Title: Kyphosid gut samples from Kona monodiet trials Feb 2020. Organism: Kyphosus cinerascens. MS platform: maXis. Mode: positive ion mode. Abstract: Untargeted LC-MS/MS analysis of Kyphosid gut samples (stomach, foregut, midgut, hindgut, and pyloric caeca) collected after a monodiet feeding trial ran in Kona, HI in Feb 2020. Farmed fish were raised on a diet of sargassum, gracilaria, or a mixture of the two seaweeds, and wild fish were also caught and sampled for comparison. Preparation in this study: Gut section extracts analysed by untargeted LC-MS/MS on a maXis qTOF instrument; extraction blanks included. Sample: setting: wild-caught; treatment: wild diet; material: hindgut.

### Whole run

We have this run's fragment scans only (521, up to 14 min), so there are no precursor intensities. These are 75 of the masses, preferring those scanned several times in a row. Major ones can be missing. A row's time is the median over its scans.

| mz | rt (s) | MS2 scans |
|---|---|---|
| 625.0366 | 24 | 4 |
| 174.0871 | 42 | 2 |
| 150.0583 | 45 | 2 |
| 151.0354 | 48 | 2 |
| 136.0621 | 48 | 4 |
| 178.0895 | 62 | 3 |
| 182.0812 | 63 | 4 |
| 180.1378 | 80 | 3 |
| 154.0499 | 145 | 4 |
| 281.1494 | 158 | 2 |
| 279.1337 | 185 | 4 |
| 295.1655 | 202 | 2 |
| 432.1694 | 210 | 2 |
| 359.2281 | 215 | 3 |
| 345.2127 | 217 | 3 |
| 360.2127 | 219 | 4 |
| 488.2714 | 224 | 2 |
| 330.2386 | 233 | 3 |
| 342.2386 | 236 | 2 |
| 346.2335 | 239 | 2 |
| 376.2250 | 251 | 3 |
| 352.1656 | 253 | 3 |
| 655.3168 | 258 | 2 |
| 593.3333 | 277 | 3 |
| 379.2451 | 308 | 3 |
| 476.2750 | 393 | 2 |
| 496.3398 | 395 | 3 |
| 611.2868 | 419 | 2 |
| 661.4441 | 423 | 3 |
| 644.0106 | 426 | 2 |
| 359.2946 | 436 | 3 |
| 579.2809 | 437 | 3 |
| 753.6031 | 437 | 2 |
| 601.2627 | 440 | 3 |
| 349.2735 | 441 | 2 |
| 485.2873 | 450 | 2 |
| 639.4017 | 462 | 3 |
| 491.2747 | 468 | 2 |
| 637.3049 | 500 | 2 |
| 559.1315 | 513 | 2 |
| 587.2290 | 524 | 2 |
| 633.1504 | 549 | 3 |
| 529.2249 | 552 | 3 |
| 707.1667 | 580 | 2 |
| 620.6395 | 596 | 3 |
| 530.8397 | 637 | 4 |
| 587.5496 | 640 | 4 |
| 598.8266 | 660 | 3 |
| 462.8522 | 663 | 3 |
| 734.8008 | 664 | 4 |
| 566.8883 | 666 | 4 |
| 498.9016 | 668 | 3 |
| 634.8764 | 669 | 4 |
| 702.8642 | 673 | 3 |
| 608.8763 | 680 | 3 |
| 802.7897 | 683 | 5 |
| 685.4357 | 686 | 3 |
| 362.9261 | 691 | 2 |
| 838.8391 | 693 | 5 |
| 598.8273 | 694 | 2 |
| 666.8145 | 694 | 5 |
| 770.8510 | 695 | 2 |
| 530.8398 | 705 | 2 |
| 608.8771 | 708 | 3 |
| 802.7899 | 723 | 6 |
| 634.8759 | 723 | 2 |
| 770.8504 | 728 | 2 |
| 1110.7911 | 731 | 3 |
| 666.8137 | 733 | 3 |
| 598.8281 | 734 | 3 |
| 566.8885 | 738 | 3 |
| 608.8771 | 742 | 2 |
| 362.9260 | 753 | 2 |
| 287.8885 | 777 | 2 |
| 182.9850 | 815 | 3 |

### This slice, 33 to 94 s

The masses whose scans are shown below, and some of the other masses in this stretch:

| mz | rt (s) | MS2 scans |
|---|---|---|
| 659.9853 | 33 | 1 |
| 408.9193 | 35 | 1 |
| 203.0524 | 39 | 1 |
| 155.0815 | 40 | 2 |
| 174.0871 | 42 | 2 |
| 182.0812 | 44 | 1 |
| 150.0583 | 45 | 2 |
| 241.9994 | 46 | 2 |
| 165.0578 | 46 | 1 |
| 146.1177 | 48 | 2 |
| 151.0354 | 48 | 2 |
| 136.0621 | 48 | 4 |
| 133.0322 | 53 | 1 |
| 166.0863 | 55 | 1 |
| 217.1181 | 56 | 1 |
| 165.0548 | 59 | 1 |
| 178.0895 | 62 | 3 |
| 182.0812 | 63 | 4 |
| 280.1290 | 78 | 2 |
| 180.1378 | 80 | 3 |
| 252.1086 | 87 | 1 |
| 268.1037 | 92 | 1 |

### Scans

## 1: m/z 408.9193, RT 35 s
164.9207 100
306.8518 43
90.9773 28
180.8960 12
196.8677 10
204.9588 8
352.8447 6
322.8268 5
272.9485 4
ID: Reads as inorganic or metal-containing ion.

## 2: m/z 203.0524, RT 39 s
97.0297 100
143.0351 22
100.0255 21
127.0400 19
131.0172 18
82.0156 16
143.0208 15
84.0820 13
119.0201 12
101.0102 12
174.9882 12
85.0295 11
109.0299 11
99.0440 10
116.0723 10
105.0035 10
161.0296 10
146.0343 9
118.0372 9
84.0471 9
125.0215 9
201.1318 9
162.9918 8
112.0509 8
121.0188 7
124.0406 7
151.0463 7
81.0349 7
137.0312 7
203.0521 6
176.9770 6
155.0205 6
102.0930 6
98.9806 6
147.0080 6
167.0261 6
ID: Fragments with one fitting formula: 112.0509 C4H6N3O+. No confident formula. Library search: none.

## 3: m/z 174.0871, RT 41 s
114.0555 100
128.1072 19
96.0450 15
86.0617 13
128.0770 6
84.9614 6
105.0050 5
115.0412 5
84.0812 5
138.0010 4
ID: Fragments with one fitting formula: 114.0555 C5H8NO2+, 96.0450 C5H6NO+. No confident formula. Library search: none.

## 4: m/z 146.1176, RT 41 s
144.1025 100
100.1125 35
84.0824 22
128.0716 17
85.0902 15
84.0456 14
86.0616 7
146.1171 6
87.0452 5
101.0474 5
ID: Composition C7H16NO2+; not identified further. A better scan would help confirm this.

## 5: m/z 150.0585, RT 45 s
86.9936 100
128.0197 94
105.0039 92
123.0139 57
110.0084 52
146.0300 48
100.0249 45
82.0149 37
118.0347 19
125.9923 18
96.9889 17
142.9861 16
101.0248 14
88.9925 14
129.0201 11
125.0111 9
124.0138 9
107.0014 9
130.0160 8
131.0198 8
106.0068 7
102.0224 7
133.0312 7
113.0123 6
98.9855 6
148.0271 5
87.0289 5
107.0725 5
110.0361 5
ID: Composition C5H12NO2S+; not identified further. A better scan would help confirm this. Much of the strong signal is not assigned to this ion.

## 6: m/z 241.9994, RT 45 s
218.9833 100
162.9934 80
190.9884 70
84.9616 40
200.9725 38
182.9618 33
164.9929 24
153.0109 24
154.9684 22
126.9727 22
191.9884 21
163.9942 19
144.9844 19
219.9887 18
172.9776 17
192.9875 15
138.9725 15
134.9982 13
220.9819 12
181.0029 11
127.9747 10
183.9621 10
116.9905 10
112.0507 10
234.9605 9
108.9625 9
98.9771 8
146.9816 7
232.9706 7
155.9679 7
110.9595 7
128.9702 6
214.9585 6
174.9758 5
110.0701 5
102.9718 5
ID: Reads as inorganic or metal-containing ion.

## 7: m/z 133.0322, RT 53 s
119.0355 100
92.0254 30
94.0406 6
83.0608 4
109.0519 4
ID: No confident formula. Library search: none.

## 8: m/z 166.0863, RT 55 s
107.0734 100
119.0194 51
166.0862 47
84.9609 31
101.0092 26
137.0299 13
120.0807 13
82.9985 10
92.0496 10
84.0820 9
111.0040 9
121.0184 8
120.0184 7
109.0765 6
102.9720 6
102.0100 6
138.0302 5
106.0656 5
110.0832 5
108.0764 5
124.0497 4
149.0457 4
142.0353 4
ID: Tentative composition C9H12NO2+. This spectrum alone may not be enough to confirm it.

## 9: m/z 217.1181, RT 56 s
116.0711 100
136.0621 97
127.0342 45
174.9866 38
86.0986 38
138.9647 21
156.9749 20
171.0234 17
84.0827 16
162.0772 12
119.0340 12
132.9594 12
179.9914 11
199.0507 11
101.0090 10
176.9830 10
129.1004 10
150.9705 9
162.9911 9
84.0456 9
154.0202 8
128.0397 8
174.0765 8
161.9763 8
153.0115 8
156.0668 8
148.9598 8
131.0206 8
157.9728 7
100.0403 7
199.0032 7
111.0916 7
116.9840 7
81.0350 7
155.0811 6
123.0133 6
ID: Composition C9H17N2O4+; not identified further. A better scan would help confirm this. Much of the strong signal is not assigned to this ion.

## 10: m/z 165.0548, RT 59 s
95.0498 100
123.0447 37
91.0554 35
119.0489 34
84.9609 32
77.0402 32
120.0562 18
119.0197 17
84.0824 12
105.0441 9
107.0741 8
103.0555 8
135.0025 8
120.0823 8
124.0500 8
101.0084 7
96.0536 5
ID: Losses from the precursor: C2H2O to 123.0447, CH2O2 to 119.0489, C2H2O3 to 91.0554. Fragments with one fitting formula: 123.0447 C7H7O2+, 120.0562 C6H6N3+, 95.0498 C6H7O+. No confident formula. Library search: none.

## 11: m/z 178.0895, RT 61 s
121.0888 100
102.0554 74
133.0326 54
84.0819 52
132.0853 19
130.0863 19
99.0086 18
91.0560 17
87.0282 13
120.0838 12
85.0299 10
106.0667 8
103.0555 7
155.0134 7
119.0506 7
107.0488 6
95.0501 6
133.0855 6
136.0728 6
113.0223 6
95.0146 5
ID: C7H16NO2S+; most likely C7H15NO2S as [M+H]+. No structure assigned. This spectrum alone may not be enough to confirm it.
Peak assignments:
84.0819: C5H10N+
95.0501: C6H7O+
102.0554: C4H8NO2+
120.0838: C5H14NS+
130.0863: C6H12NO2+
132.0853: C6H14NS+
133.0326: C5H9O2S+
Possible structures for C7H15NO2S [M+H]+ (probability):
0.25 2-(dimethylamino)-4-methylsulfanylbutanoic acid, CSCCC(C(=O)O)N(C)C
0.05 2-(ethylamino)-4-methylsulfanylbutanoic acid, CCNC(CCSC)C(=O)O
0.70 other

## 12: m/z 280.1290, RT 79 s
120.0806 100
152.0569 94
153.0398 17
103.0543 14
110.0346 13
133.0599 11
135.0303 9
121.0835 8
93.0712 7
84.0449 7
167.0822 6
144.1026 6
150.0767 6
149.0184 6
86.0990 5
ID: Tentatively Phe-Asn, NC(=O)CC(NC(=O)C(N)Cc1ccccc1)C(=O)O or a related isomer (C13H17N3O4, [M+H]+).
Peak assignments:
84.0449: C4H6NO+
103.0543: C8H7+
110.0346: C4H4N3O+
120.0806: C8H10N+
144.1026: C7H14NO2+
150.0767: C5H12NO4+
167.0822: C8H11N2O2+

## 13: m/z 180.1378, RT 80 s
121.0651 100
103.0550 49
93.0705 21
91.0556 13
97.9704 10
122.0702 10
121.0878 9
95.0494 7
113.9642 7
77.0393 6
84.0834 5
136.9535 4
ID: Tentative composition C11H18NO+. This spectrum alone may not be enough to confirm it.
Peak assignments:
77.0393: C6H5+
93.0705: C7H9+
95.0494: C6H7O+
103.0550: C8H7+
121.0651: C8H9O+
Possible structures for C11H18NO [M]+ (probability):
0.44 Candicine, C[N+](C)(C)CCc1ccc(O)cc1
0.56 other

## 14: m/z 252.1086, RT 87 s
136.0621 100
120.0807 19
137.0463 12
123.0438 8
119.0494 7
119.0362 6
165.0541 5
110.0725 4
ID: [M+H]+ of C10H13N5O3; best candidate, uncertain: Deoxyadenosine, Nc1ncnc2c1ncn2C1CC(O)C(CO)O1.
Peak assignments:
119.0362: C5H3N4+
120.0807: C8H10N+
123.0438: C7H7O2+
136.0621: C5H6N5+
137.0463: C5H5N4O+
Possible structures for C10H13N5O3 [M+H]+ (probability):
0.57 Deoxyadenosine, Nc1ncnc2c1ncn2C1CC(O)C(CO)O1
0.04 5'-deoxyadenosine, CC1OC(n2cnc3c(N)ncnc32)C(O)C1O
0.04 cordycepin, Nc1ncnc2c1ncn2C1OC(CO)CC1O
0.35 other

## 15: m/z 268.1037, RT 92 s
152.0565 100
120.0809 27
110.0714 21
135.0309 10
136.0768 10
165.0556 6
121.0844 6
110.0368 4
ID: [M+H]+ of C10H13N5O4; best candidate, uncertain: 2'-Deoxyguanosine, N=c1nc(O)c2ncn(C3CC(O)C(CO)O3)c2[nH]1. Class: Purine nucleosides.
Peak assignments:
110.0714: C5H8N3+
120.0809: C8H10N+
135.0309: C5H3N4O+
136.0768: C8H10NO+
152.0565: C5H6N5O+
Possible structures for C10H13N5O4 [M+H]+ (probability):
0.56 2'-Deoxyguanosine, N=c1nc(O)c2ncn(C3CC(O)C(CO)O3)c2[nH]1
0.04 Nc1nc(=O)c2ncn(C3OC(CO)CC3O)c2[nH]1
0.40 other

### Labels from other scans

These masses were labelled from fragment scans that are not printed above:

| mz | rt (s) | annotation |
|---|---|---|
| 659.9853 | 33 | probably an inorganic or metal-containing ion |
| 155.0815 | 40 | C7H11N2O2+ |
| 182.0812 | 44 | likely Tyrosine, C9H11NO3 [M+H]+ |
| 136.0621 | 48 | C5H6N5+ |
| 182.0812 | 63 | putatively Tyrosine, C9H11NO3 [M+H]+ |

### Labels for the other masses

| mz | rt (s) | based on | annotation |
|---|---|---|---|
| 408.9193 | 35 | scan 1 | probably an inorganic or metal-containing ion |
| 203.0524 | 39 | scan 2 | unknown |
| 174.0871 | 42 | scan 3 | unknown |
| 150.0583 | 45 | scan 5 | probably C5H12NO2S+ (the spectrum may be mixed) |
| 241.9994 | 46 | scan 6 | probably an inorganic or metal-containing ion |
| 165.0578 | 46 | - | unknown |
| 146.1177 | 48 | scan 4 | probably C7H16NO2+ |
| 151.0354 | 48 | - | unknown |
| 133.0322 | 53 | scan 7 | unknown |
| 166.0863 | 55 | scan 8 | tentatively C9H12NO2+ |
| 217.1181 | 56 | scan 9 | probably C9H17N2O4+ (the spectrum may be mixed) |
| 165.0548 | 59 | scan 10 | unknown |
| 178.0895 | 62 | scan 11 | probably C7H15NO2S [M+H]+ |
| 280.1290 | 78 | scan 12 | tentatively Phe-Asn or an isomer, C13H17N3O4 [M+H]+ |
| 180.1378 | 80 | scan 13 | tentatively C11H18NO+ |
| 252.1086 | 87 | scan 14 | tentatively Deoxyadenosine, C10H13N5O3 [M+H]+ |
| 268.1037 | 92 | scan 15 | tentatively 2'-Deoxyguanosine, C10H13N5O4 [M+H]+ |